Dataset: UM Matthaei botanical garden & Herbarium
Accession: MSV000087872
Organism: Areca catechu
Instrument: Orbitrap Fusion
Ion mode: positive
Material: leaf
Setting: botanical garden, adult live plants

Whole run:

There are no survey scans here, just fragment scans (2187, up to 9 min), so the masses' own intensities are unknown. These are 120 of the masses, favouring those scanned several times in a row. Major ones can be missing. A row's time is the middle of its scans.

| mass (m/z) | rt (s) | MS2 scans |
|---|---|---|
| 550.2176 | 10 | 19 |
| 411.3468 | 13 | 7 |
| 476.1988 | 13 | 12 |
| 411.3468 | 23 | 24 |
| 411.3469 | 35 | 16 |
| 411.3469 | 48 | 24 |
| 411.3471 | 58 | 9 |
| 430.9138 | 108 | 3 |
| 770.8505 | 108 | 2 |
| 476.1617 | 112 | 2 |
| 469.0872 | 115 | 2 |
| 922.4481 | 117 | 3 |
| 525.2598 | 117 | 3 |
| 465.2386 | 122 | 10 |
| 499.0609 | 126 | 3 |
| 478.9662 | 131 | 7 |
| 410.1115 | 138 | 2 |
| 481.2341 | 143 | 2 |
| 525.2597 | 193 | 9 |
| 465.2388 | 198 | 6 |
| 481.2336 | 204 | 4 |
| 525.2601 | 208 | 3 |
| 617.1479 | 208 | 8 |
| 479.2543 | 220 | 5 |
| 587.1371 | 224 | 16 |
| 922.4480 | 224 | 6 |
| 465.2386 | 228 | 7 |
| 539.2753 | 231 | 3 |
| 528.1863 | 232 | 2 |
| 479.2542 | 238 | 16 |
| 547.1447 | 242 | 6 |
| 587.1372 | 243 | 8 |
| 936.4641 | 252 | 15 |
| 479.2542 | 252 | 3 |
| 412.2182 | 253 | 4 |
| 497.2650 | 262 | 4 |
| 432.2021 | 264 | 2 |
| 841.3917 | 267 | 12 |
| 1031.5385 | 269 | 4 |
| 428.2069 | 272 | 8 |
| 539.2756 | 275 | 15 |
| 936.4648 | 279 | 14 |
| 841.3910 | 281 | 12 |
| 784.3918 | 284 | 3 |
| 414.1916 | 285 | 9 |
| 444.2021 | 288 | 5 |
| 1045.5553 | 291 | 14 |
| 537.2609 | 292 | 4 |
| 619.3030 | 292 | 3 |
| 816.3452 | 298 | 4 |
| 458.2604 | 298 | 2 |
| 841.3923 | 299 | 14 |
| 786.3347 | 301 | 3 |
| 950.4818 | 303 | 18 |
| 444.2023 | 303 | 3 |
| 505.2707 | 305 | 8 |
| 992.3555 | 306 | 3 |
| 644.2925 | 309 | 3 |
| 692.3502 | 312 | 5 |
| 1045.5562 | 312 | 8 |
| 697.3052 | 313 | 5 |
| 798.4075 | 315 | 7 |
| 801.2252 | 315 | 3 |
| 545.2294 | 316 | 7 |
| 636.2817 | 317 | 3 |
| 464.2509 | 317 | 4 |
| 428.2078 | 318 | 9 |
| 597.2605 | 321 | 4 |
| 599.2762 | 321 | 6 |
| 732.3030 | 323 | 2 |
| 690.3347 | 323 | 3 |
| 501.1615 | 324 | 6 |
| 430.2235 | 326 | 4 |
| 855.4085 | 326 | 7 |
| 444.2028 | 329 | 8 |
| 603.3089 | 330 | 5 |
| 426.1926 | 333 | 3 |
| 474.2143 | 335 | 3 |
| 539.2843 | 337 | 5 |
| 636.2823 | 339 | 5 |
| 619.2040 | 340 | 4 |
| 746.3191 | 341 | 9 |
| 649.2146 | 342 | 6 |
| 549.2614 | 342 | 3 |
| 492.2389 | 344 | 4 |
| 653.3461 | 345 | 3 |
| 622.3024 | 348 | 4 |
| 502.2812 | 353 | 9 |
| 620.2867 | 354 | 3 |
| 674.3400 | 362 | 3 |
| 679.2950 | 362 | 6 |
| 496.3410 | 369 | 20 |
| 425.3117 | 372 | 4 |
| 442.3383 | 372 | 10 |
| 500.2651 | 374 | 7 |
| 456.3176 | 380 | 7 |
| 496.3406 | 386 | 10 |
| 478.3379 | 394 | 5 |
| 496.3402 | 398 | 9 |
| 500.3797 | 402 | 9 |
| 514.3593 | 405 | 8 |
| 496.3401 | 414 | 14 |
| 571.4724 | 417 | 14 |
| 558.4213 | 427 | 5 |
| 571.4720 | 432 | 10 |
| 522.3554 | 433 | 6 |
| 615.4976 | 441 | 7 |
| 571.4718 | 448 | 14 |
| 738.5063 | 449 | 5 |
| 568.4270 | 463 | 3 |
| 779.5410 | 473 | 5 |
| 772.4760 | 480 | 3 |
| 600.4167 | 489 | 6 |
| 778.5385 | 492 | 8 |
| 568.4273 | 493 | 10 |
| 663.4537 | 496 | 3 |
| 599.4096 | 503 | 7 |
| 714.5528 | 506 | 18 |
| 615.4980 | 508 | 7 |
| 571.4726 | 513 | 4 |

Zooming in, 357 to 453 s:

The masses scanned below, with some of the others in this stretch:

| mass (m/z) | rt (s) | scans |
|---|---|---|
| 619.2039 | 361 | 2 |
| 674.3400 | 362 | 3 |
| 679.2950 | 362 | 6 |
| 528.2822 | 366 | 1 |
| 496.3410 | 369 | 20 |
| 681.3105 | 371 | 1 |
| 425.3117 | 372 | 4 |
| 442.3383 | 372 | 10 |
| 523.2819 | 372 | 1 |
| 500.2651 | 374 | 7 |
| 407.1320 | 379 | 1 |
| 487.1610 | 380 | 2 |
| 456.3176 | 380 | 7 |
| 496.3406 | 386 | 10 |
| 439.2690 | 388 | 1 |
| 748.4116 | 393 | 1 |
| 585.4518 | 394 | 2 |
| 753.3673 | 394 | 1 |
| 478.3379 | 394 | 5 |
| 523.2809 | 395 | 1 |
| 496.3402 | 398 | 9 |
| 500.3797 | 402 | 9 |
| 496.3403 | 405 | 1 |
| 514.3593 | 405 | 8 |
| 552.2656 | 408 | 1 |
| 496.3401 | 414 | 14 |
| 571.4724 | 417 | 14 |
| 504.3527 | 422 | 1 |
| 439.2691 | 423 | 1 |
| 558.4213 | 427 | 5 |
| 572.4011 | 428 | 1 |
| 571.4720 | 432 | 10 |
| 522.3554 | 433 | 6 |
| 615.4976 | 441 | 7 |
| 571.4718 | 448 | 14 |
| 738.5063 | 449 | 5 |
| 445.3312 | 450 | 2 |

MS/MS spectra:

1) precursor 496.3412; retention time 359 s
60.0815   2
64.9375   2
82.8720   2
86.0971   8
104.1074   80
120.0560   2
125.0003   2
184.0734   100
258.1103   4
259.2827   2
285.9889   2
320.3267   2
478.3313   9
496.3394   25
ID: Lipid: LPC 16:0 (C24H50NO7P, [M+H]+).
Peak assignments: 86.0971 = C5H12N+ | 104.1074 = C5H14NO+ | 184.0734 = C5H15NO4P+ | 258.1103 = C8H21NO6P+ | 478.3313 = C24H49NO6P+ (loss of H2O) | 496.3394 = C24H51NO7P+ (precursor)

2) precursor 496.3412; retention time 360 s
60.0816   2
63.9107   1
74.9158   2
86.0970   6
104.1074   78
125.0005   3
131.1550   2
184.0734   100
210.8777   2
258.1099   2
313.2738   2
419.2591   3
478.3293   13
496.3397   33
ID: LPC 16:0, C24H50NO7P, [M+H]+; lysophosphatidylcholine by its class-specific fragments.
Peak assignments: 86.0970 = C5H12N+ | 104.1074 = C5H14NO+ | 184.0734 = C5H15NO4P+ | 478.3293 = C24H49NO6P+ (loss of H2O) | 496.3397 = C24H51NO7P+ (precursor)

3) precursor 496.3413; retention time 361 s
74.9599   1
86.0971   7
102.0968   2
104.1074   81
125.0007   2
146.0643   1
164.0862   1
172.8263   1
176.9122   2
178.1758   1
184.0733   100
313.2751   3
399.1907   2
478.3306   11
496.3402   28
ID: lysophosphatidylcholine; LPC 16:0; C24H50NO7P; [M+H]+.
Peak assignments: 86.0971 = C5H12N+ | 104.1074 = C5H14NO+ | 184.0733 = C5H15NO4P+ | 478.3306 = C24H49NO6P+ (loss of H2O) | 496.3402 = C24H51NO7P+ (precursor)

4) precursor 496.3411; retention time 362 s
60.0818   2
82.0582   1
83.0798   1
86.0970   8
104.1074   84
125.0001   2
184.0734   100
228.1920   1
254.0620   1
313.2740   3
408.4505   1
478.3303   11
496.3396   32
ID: [M+H]+ of LPC 16:0, C24H50NO7P (rule-based lipid annotation).
Peak assignments: 86.0970 = C5H12N+ | 104.1074 = C5H14NO+ | 184.0734 = C5H15NO4P+ | 478.3303 = C24H49NO6P+ (loss of H2O) | 496.3396 = C24H51NO7P+ (precursor)

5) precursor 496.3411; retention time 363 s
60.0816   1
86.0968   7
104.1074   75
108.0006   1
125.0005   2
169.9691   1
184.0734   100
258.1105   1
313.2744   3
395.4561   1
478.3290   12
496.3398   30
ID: LPC 16:0, C24H50NO7P, [M+H]+; lysophosphatidylcholine by its class-specific fragments.
Peak assignments: 86.0968 = C5H12N+ | 104.1074 = C5H14NO+ | 184.0734 = C5H15NO4P+ | 478.3290 = C24H49NO6P+ (loss of H2O) | 496.3398 = C24H51NO7P+ (precursor)

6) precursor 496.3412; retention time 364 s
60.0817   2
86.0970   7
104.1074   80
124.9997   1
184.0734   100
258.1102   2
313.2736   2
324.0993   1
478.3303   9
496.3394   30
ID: LPC 16:0, C24H50NO7P, [M+H]+; lysophosphatidylcholine by its class-specific fragments. Branching and the place of the chain on the backbone are not determined.
Peak assignments: 86.0970 = C5H12N+ | 104.1074 = C5H14NO+ | 184.0734 = C5H15NO4P+ | 478.3303 = C24H49NO6P+ (loss of H2O) | 496.3394 = C24H51NO7P+ (precursor)

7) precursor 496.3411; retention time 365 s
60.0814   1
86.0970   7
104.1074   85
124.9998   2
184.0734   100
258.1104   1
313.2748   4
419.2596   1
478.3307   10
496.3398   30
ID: Level 3: LPC 16:0 | C24H50NO7P | [M+H]+.
Peak assignments: 86.0970 = C5H12N+ | 104.1074 = C5H14NO+ | 184.0734 = C5H15NO4P+ | 478.3307 = C24H49NO6P+ (loss of H2O) | 496.3398 = C24H51NO7P+ (precursor)

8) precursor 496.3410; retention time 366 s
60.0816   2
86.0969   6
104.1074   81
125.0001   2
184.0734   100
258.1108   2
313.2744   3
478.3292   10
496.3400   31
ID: Fragments are those of a lysophosphatidylcholine. Mass fits LPC 16:0, C24H50NO7P, as [M+H]+.
Peak assignments: 86.0969 = C5H12N+ | 104.1074 = C5H14NO+ | 184.0734 = C5H15NO4P+ | 478.3292 = C24H49NO6P+ (loss of H2O) | 496.3400 = C24H51NO7P+ (precursor)

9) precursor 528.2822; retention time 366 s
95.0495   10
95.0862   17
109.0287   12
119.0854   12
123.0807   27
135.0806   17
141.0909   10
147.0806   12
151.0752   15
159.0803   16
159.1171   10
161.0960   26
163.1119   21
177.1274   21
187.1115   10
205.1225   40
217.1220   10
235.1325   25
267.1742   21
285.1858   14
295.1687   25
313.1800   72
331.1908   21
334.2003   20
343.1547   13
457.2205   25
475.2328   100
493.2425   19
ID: Ion C26H42NO10+, likely [M+NH4]+ of C26H38O10; structure open. A better scan would help confirm this.
Peak assignments: 95.0495 = C6H7O+ | 95.0862 = C7H11+ | 109.0287 = C6H5O2+ | 119.0854 = C9H11+ | 123.0807 = C8H11O+ | 135.0806 = C9H11O+ | 141.0909 = C8H13O2+ | 147.0806 = C10H11O+ | 151.0752 = C9H11O2+ | 159.0803 = C11H11O+ | 159.1171 = C12H15+ | 161.0960 = C11H13O+ | 163.1119 = C11H15O+ | 177.1274 = C12H17O+ | 187.1115 = C13H15O+ | 205.1225 = C13H17O2+ | 217.1220 = C14H17O2+ | 235.1325 = C14H19O3+ | 267.1742 = C19H23O+ | 285.1858 = C19H25O2+ | 331.1908 = C20H27O4+ | 475.2328 = C26H35O8+ (loss of 2 H2O + NH3) | 493.2425 = C26H37O9+ (loss of H2O + NH3)

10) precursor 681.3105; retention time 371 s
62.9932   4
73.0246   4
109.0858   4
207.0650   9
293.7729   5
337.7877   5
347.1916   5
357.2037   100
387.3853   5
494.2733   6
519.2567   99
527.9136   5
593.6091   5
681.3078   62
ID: Tentative composition C32H50NaO14+.
Peak assignments: 207.0650 = C11H11O4+ | 357.2037 = C20H30NaO4+ | 519.2567 = C26H40NaO9+ | 681.3078 = C32H50NaO14+ (precursor)

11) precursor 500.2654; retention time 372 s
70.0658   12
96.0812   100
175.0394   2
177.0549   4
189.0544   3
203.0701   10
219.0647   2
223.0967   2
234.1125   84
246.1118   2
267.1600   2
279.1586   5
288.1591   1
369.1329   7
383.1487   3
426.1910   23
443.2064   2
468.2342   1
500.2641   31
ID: Tentative formulas, best first: C28H38NO7+ 0.47. Small ions: 96.0812 C6H10N+.

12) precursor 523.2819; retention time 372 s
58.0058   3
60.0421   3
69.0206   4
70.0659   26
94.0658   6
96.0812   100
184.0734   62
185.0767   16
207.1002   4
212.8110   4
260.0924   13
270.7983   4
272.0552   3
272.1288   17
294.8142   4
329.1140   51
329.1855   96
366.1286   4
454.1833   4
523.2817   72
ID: Small ions: 96.0812 C6H10N+, 94.0658 C6H8N+.

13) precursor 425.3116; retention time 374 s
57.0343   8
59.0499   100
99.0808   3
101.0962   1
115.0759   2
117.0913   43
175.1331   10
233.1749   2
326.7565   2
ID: PPG (7), C21H44O8, [M+H]+, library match (level 2). SMILES CC(O)COC(C)COC(C)COC(C)COC(C)COC(C)COC(C)CO.
Peak assignments: 57.0343 = C3H5O+ | 59.0499 = C3H7O+ | 99.0808 = C6H11O+ | 115.0759 = C6H11O2+ | 117.0913 = C6H13O2+ | 175.1331 = C9H19O3+ | 233.1749 = C12H25O4+

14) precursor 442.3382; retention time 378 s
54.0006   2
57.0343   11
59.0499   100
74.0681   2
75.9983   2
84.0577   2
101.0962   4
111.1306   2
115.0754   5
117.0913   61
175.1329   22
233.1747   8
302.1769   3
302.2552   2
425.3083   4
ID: Appears at about the same time as scan 13, and the two masses fit one molecule, C21H44O8, as [M+H]+ there and [M+NH4]+ here. [M+NH4]+ of C21H44O8, probably PPG (7), CC(O)COC(C)COC(C)COC(C)COC(C)COC(C)COC(C)CO. Likely class: Organooxygen compounds.
Peak assignments: 57.0343 = C3H5O+ | 59.0499 = C3H7O+ | 115.0754 = C6H11O2+ | 117.0913 = C6H13O2+ | 175.1329 = C9H19O3+ | 233.1747 = C12H25O4+
Structure candidates for C21H44O8 [M+NH4]+, most likely first: PPG (7), CC(O)COC(C)COC(C)COC(C)COC(C)COC(C)COC(C)CO, p=86% | CC(O)COCC(C)OCC(C)OCC(C)OCC(C)OCC(C)OCC(C)O, p=3% | other, p=11%

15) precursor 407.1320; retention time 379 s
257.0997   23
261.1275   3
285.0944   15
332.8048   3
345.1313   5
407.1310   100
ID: Tentative composition C18H24NaO9+.
Peak assignments: 257.0997 = C10H18NaO6+ | 285.0944 = C11H18NaO7+ | 345.1313 = C17H22NaO6+ (loss of CH2O3) | 407.1310 = C18H24NaO9+ (precursor)

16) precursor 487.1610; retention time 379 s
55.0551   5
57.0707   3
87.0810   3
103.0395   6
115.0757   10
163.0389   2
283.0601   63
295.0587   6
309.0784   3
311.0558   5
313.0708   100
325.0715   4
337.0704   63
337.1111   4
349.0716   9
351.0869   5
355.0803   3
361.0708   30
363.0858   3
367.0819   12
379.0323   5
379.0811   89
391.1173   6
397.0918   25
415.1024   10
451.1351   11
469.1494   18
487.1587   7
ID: Tentative composition C25H27O10+. May be an in-source fragment.
Peak assignments: 55.0551 = C4H7+ | 103.0395 = C4H7O3+ | 115.0757 = C6H11O2+ | 283.0601 = C16H11O5+ | 311.0558 = C17H11O6+ | 313.0708 = C17H13O6+ | 337.0704 = C19H13O6+ | 351.0869 = C20H15O6+ | 367.0819 = C20H15O7+ | 391.1173 = C23H19O6+ | 397.0918 = C21H17O8+ (loss of C4H10O2) | 415.1024 = C21H19O9+ (loss of C4H8O) | 469.1494 = C25H25O9+ (loss of H2O) | 487.1587 = C25H27O10+ (precursor)

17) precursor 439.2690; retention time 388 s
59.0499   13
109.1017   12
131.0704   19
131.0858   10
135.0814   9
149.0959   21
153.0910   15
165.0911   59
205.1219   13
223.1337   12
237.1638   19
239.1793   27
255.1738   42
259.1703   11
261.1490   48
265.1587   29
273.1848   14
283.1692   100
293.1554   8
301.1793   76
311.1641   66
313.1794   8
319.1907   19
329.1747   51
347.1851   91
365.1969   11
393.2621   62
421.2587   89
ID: Ion C24H39O7+, likely [M+H]+ of C24H38O7; structure open.

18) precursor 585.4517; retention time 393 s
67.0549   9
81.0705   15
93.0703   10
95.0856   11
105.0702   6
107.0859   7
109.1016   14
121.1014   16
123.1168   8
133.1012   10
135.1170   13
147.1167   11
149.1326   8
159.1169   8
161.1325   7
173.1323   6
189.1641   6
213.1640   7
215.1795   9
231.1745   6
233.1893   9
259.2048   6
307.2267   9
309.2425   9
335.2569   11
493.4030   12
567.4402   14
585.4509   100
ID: Tentative composition C37H61O5+.
Peak assignments: 67.0549 = C5H7+ | 81.0705 = C6H9+ | 93.0703 = C7H9+ | 95.0856 = C7H11+ | 105.0702 = C8H9+ | 107.0859 = C8H11+ | 109.1016 = C8H13+ | 121.1014 = C9H13+ | 123.1168 = C9H15+ | 133.1012 = C10H13+ | 135.1170 = C10H15+ | 147.1167 = C11H15+ | 149.1326 = C11H17+ | 159.1169 = C12H15+ | 161.1325 = C12H17+ | 173.1323 = C13H17+ | 189.1641 = C14H21+ | 213.1640 = C16H21+ | 215.1795 = C16H23+ | 231.1745 = C16H23O+ | 307.2267 = C19H31O3+ | 309.2425 = C19H33O3+ | 567.4402 = C37H59O4+ (loss of H2O) | 585.4509 = C37H61O5+ (precursor)

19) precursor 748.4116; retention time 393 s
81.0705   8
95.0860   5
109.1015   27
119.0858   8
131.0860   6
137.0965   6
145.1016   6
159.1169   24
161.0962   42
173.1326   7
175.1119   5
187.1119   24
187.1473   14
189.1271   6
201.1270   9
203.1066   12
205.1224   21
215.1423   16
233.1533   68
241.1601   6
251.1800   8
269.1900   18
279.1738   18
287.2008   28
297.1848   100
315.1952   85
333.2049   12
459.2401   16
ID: Tentative composition C36H62NO15+.
Peak assignments: 81.0705 = C6H9+ | 95.0860 = C7H11+ | 109.1015 = C8H13+ | 119.0858 = C9H11+ | 131.0860 = C10H11+ | 137.0965 = C9H13O+ | 145.1016 = C11H13+ | 159.1169 = C12H15+ | 161.0962 = C11H13O+ | 173.1326 = C13H17+ | 175.1119 = C12H15O+ | 187.1119 = C13H15O+ | 189.1271 = C13H17O+ | 201.1270 = C14H17O+ | 203.1066 = C13H15O2+ | 205.1224 = C13H17O2+ | 233.1533 = C15H21O2+ | 251.1800 = C19H23+ | 269.1900 = C19H25O+ | 279.1738 = C20H23O+ | 287.2008 = C19H27O2+ | 297.1848 = C20H25O2+ | 315.1952 = C20H27O3+

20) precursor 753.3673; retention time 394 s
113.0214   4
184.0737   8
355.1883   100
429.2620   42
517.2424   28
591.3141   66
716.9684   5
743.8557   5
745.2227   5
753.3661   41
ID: Tentative formulas, best first: C36H58NaO15+ 0.54. Top candidate: [M+Na]+ of C36H58O15. If C36H58NaO15+: assigned ions: 591.3141 C30H48NaO10+, 517.2424 C26H38NaO9+, 429.2620 C24H38NaO5+, 355.1883 C20H28NaO4+. Neutral losses: C6H10O5 to 591.3141, C12H20O10 to 429.2620.

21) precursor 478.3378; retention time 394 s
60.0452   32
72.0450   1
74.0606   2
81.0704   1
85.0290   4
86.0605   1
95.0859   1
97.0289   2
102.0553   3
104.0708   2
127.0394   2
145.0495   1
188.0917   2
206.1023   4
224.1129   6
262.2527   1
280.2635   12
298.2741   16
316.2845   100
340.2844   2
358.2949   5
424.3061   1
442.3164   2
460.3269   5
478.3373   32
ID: Tentatively the lipid HexCer 18:0;O2 (C24H47NO8, [M+H]+).
Peak assignments: 60.0452 = C2H6NO+ | 206.1023 = C8H16NO5+ | 224.1129 = C8H18NO6+ | 280.2635 = C18H34NO+ | 298.2741 = C18H36NO2+ | 316.2845 = C18H38NO3+ | 358.2949 = C20H40NO4+ | 460.3269 = C24H46NO7+ (loss of H2O) | 478.3373 = C24H48NO8+ (precursor)

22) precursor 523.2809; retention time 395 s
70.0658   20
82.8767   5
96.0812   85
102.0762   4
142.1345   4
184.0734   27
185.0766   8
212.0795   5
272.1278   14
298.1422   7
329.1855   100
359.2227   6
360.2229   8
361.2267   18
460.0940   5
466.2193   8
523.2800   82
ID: Tentative formulas, best first: C30H39N2O6+ 0.44. Small ions: 96.0812 C6H10N+.

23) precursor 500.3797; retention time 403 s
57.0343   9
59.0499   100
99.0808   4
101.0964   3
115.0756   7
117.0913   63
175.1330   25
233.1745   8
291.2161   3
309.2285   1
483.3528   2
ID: [M+NH4]+ of C24H50O9, probably PPG (8), CC(O)COC(C)COC(C)COC(C)COC(C)COC(C)COC(C)COC(C)CO. Likely class: Organooxygen compounds.
Peak assignments: 57.0343 = C3H5O+ | 59.0499 = C3H7O+ | 115.0756 = C6H11O2+ | 117.0913 = C6H13O2+ | 175.1330 = C9H19O3+ | 233.1745 = C12H25O4+
Structure candidates for C24H50O9 [M+NH4]+, most likely first: PPG (8), CC(O)COC(C)COC(C)COC(C)COC(C)COC(C)COC(C)COC(C)CO, p=72% | CC(O)COC(C)COC(C)COC(C)COCC(C)OCC(C)OCC(C)OCC(C)O, p=6% | other, p=22%

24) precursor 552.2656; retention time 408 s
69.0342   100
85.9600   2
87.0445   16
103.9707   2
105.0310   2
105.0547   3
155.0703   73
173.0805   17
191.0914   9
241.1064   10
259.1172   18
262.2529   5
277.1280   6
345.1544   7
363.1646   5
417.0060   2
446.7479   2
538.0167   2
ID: [M+NH4]+ of C24H38O13, probably CC(O)CC(=O)OC(C)CC(=O)OC(C)CC(=O)OC(C)CC(=O)OC(C)CC(=O)OC(C)CC(=O)O.
Peak assignments: 69.0342 = C4H5O+ | 87.0445 = C4H7O2+ | 155.0703 = C8H11O3+ | 173.0805 = C8H13O4+ | 191.0914 = C8H15O5+ | 259.1172 = C12H19O6+ | 262.2529 = C18H32N+ | 277.1280 = C12H21O7+ | 345.1544 = C16H25O8+ | 363.1646 = C16H27O9+
Structure candidates for C24H38O13 [M+NH4]+, most likely first: CC(O)CC(=O)OC(C)CC(=O)OC(C)CC(=O)OC(C)CC(=O)OC(C)CC(=O)OC(C)CC(=O)O, p=78% | other, p=22%

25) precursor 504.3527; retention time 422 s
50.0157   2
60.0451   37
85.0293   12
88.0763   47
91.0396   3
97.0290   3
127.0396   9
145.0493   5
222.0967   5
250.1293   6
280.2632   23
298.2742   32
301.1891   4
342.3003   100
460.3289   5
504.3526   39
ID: Tentatively the lipid HexCer 20:1;O2 (C26H49NO8, [M+H]+). A better scan would help confirm this.
Peak assignments: 60.0451 = C2H6NO+ | 85.0293 = C4H5O2+ | 88.0763 = C4H10NO+ | 127.0396 = C6H7O3+ | 145.0493 = C6H9O4+ | 222.0967 = C8H16NO6+ | 250.1293 = C10H20NO6+ | 280.2632 = C18H34NO+ | 298.2742 = C18H36NO2+ | 342.3003 = C20H40NO3+ | 460.3289 = C24H46NO7+ (loss of C2H4O) | 504.3526 = C26H50NO8+ (precursor)

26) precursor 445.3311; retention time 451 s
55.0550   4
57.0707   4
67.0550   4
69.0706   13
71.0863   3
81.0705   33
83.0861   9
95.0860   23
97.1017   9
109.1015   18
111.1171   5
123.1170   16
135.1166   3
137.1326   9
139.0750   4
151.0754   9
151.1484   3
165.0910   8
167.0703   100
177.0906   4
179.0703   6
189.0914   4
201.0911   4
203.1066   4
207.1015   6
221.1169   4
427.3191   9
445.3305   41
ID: The ion is C28H45O4+.
Peak assignments: 57.0707 = C4H9+ | 69.0706 = C5H9+ | 81.0705 = C6H9+ | 83.0861 = C6H11+ | 95.0860 = C7H11+ | 97.1017 = C7H13+ | 109.1015 = C8H13+ | 111.1171 = C8H15+ | 123.1170 = C9H15+ | 137.1326 = C10H17+ | 139.0750 = C8H11O2+ | 151.0754 = C9H11O2+ | 165.0910 = C10H13O2+ | 167.0703 = C9H11O3+ | 179.0703 = C10H11O3+ | 189.0914 = C12H13O2+ | 203.1066 = C13H15O2+ | 207.1015 = C12H15O3+ | 445.3305 = C28H45O4+ (precursor)

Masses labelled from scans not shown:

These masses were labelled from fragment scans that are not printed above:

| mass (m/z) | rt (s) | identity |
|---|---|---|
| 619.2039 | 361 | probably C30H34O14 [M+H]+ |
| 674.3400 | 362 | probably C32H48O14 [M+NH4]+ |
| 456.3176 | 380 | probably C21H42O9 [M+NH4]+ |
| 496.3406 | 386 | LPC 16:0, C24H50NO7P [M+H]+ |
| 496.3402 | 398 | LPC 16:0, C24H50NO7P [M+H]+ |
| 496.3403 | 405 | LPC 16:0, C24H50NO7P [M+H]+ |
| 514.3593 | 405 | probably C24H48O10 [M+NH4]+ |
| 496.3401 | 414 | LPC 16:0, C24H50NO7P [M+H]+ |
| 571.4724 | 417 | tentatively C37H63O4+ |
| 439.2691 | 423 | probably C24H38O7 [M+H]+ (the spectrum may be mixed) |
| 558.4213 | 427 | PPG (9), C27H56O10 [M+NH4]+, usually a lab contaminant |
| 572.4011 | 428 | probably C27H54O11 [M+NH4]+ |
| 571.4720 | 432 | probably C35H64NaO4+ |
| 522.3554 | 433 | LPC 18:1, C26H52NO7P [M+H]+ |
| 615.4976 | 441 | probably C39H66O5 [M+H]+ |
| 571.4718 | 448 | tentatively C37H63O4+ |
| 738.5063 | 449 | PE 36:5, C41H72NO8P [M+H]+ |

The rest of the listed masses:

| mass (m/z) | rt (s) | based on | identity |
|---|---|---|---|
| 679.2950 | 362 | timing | probably [M+Na]+ of the molecule that gives 674.3400 (C32H48O14) |
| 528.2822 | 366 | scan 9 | probably C26H38O10 [M+NH4]+ |
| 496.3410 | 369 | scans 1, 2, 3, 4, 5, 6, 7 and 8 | LPC 16:0, C24H50NO7P [M+H]+ |
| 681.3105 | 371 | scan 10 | tentatively C32H50NaO14+ |
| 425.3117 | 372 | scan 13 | putatively PPG (7), C21H44O8 [M+H]+, usually a lab contaminant |
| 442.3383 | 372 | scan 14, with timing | probably [M+NH4]+ of the molecule that gives 425.3117 (putatively PPG (7)), usually a lab contaminant |
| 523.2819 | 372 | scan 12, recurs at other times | unlabelled (perhaps background, or a peak's tail) |
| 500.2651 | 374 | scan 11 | unlabelled |
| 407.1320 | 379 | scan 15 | tentatively C18H24NaO9+ |
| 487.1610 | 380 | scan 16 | tentatively C25H27O10+ |
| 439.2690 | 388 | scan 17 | probably C24H38O7 [M+H]+ |
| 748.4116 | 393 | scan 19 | tentatively C36H62NO15+ |
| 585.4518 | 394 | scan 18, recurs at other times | tentatively C37H61O5+ (perhaps background, or a peak's tail) |
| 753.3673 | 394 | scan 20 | unlabelled |
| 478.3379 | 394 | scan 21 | tentatively HexCer 18:0;O2, C24H47NO8 [M+H]+ |
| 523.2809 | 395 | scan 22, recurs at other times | unlabelled (perhaps background, or a peak's tail) |
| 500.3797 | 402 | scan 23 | likely PPG (8), C24H50O9 [M+NH4]+, usually a lab contaminant |
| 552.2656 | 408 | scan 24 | likely CC(O)CC(=O)OC(C)CC(=O)OC(C)CC(=O)OC(C)CC(=O)OC(C)CC(=O)OC(C)CC(=O)O, C24H38O13 [M+NH4]+, usually a lab contaminant |
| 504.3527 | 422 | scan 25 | tentatively HexCer 20:1;O2, C26H49NO8 [M+H]+ |
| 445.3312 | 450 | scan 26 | C28H45O4+ |

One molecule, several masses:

- At 362 s, 2 masses probably come from one molecule, C32H48O14: 674.3400 [M+NH4]+ and 679.2950 [M+Na]+.
- At 372 s, 2 masses probably come from one molecule, putatively PPG (7) (C21H44O8), usually a lab contaminant: 425.3117 [M+H]+ and 442.3383 [M+NH4]+.